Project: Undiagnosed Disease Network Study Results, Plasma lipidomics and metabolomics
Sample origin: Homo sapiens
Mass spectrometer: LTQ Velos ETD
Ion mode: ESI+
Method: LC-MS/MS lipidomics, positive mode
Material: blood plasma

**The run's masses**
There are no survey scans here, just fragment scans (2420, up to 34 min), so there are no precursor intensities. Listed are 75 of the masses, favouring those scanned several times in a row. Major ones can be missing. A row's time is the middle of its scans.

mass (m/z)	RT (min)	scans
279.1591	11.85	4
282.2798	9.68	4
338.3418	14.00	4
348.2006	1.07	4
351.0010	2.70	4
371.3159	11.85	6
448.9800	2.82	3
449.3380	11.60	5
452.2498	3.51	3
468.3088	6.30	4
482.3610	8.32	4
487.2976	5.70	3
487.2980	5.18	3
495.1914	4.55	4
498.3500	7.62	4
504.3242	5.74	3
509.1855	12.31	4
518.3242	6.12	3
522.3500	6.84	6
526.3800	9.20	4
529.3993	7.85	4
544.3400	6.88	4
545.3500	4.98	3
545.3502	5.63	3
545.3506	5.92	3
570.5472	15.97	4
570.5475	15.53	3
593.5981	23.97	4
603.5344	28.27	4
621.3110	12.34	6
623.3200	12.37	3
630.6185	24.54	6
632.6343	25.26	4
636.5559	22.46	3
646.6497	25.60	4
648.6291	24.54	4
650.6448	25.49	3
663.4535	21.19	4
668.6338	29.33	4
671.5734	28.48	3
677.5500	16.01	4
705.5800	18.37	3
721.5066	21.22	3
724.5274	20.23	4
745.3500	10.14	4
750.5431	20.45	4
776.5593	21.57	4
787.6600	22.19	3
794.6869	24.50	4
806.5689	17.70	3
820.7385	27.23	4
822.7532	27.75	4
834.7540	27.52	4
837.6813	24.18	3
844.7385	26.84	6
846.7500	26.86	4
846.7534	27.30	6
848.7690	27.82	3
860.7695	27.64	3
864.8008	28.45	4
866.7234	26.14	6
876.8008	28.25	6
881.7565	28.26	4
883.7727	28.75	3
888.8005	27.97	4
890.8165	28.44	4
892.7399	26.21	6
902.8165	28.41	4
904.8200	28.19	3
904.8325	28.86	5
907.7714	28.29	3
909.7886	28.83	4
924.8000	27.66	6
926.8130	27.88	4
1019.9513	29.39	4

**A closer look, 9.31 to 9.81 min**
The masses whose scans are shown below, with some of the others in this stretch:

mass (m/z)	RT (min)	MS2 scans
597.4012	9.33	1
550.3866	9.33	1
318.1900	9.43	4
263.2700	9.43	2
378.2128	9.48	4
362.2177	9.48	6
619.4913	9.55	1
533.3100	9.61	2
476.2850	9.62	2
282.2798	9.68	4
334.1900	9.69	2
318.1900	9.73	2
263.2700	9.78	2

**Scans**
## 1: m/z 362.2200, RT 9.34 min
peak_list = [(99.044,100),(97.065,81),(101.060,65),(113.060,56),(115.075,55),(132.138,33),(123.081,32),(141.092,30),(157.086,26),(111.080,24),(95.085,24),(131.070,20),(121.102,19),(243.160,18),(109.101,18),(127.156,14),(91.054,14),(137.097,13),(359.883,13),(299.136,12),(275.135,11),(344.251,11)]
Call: Fragments with one fitting formula: 141.092 C8H13O2+, 132.138 C7H18NO+, 131.070 C6H11O3+, 123.081 C8H11O+, 121.102 C9H13+, 113.060 C6H9O2+, 109.101 C8H13+, 91.054 C7H7+. Formula: undetermined. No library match.

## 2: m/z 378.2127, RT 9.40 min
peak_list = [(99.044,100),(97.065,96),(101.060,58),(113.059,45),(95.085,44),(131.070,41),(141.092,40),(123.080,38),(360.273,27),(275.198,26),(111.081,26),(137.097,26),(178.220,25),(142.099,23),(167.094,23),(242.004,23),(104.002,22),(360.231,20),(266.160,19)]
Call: Best ion formula, uncertain: C17H32NO8+. This spectrum alone may not be enough to confirm it. Confidence 0.64.
Peak formulas, by exact mass:
  266.160 C11H24NO6+
  167.094 C9H13NO2+•
  141.092 C8H13O2+
  137.097 C9H13O+
  131.070 C6H11O3+
  123.080 C8H11O+
  113.059 C6H9O2+
  111.081 C7H11O+
  101.060 C5H9O2+
  99.044 C5H7O2+
  97.065 C6H9O+
  95.085 C7H11+

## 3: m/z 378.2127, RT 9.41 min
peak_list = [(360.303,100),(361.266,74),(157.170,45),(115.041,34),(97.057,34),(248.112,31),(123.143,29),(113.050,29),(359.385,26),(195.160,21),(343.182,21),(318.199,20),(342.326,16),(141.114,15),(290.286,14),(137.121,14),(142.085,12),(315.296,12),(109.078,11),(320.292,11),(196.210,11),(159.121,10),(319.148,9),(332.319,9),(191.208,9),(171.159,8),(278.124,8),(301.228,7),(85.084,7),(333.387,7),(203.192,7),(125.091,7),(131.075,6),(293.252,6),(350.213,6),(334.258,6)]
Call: Fragments with one fitting formula: 157.170 C9H21N2+, 141.114 C6H13N4+. Formula: undetermined. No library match.

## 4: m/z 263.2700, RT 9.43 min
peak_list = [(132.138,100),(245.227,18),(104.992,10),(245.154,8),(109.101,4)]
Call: Best ion formula, uncertain: C14H35N2O2+. Confidence 0.74.
Peak formulas, by exact mass:
  132.138 C7H18NO+
  109.101 C8H13+

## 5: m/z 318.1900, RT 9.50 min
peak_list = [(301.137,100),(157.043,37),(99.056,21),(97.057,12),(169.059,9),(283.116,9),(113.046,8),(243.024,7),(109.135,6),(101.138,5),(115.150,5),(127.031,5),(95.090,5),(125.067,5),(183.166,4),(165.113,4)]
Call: The ion is C15H28NO6+. This scan alone may not settle the call. Some main peaks are unassigned, so the spectrum may be mixed.

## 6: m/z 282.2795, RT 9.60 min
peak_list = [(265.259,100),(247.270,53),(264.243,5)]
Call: The ion is C18H36NO+. This scan alone may not settle the call. Some main peaks are unassigned, so the spectrum may be mixed.

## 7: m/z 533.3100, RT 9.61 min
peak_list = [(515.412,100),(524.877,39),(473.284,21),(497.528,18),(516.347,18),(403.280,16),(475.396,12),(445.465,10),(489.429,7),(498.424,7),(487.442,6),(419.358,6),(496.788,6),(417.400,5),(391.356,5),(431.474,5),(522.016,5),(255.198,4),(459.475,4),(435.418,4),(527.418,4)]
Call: Best ion formula, uncertain: C30H45O8+. This scan alone may not settle the call.

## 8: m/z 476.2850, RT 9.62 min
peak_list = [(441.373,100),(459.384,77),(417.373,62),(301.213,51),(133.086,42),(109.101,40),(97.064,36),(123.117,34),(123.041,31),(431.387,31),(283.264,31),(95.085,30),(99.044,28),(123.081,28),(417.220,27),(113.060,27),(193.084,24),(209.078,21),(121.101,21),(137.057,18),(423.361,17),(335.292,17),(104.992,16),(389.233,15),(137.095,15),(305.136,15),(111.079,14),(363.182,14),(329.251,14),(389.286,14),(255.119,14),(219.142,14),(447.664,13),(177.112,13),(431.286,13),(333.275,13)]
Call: Fragments with one fitting formula: 133.086 C6H13O3+, 123.117 C9H15+, 123.081 C8H11O+, 121.101 C9H13+, 113.060 C6H9O2+, 109.101 C8H13+, 95.085 C7H11+. Formula: undetermined. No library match.

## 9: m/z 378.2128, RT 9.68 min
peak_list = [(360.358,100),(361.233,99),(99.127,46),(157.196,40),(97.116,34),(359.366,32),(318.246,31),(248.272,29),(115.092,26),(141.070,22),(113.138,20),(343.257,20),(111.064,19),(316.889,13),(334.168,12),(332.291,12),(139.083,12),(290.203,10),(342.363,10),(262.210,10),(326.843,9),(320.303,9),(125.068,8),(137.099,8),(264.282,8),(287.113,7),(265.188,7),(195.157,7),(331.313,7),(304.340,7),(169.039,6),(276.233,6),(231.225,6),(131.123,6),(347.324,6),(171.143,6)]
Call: Best ion formula, uncertain: C17H32NO8+. This scan alone may not settle the call.

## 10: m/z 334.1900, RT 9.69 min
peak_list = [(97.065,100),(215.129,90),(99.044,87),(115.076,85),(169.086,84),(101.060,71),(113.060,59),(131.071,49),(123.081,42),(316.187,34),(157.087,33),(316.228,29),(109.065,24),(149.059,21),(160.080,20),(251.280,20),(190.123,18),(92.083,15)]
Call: Fragments with one fitting formula: 123.081 C8H11O+, 115.076 C6H11O2+, 113.060 C6H9O2+, 109.065 C7H9O+. Formula: undetermined. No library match.

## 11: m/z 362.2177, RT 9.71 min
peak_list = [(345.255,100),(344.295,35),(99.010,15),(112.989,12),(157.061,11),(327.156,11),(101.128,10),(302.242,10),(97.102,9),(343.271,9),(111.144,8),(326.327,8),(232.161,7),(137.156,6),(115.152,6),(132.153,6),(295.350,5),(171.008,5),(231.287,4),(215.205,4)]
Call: The ion is C17H32NO7+. This scan alone may not settle the call.

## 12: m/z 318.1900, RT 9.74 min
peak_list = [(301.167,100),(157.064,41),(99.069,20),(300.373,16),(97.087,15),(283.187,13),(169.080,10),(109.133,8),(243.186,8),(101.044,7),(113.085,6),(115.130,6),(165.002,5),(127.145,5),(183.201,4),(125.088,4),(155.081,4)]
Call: Best ion formula, uncertain: C15H28NO6+. This scan alone may not settle the call.

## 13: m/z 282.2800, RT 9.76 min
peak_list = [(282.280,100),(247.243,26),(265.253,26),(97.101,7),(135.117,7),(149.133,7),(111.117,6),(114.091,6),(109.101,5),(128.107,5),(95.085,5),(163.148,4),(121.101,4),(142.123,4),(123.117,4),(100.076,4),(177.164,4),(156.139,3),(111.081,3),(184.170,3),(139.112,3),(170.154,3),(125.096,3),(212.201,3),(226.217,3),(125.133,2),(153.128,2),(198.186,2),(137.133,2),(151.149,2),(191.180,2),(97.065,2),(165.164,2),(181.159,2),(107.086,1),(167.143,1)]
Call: A weak lead: FA 18:1 amide, C18H35NO, [M+H]+. Confidence 0.50.
Peak formulas, by exact mass:
  282.280 precursor
  265.253 C18H33O+ (NH3 lost)
  247.243 C18H31+ (H2O + NH3 lost)
  226.217 C14H28NO+ (C4H8 lost)
  212.201 C13H26NO+ (C5H10 lost)
  198.186 C12H24NO+ (C6H12 lost)
  184.170 C11H22NO+ (C7H14 lost)
  181.159 C12H21O+
  170.154 C10H20NO+
  167.143 C11H19O+
  165.164 C12H21+
  156.139 C9H18NO+
  153.128 C10H17O+
  151.149 C11H19+
  149.133 C11H17+
  142.123 C8H16NO+
  139.112 C9H15O+
  137.133 C10H17+
  135.117 C10H15+
  128.107 C7H14NO+
  125.133 C9H17+
  125.096 C8H13O+
  123.117 C9H15+
  121.101 C9H13+
  114.091 C6H12NO+
  111.117 C8H15+
  111.081 C7H11O+
  109.101 C8H13+
  107.086 C8H11+
  100.076 C5H10NO+
  97.101 C7H13+
  97.065 C6H9O+
  95.085 C7H11+

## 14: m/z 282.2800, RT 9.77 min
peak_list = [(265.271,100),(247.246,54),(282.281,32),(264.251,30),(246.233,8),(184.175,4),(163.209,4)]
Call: The ion is C18H36NO+. This scan alone may not settle the call. Some main peaks are unassigned, so the spectrum may be mixed.

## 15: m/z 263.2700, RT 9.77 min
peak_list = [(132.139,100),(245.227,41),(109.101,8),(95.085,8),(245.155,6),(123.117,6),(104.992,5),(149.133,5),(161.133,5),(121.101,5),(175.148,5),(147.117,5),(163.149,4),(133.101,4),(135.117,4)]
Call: Best ion formula, uncertain: C14H35N2O2+. Confidence 0.74.
Peak formulas, by exact mass:
  135.117 C10H15+
  132.139 C7H18NO+
  123.117 C9H15+
  121.101 C9H13+
  109.101 C8H13+
  95.085 C7H11+

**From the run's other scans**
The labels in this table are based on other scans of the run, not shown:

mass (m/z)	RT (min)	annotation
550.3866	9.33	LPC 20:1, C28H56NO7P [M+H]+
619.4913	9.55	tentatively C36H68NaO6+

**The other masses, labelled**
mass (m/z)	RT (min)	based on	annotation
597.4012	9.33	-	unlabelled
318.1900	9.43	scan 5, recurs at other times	probably C15H28NO6+ (the spectrum may be mixed) (perhaps background, or a peak's tail)
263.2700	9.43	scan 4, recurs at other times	tentatively C14H35N2O2+ (perhaps background, or a peak's tail)
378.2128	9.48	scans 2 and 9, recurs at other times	tentatively C17H32NO8+ (perhaps background, or a peak's tail)
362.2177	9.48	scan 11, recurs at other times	probably C17H32NO7+ (perhaps background, or a peak's tail)
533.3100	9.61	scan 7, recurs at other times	tentatively C30H45O8+ (perhaps background, or a peak's tail)
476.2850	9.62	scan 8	unlabelled
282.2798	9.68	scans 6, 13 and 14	tentatively FA 18:1 amide, C18H35NO [M+H]+, usually a lab contaminant
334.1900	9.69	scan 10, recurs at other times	unlabelled (perhaps background, or a peak's tail)
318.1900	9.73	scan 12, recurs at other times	tentatively C15H28NO6+ (perhaps background, or a peak's tail)
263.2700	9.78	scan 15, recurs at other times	tentatively C14H35N2O2+ (perhaps background, or a peak's tail)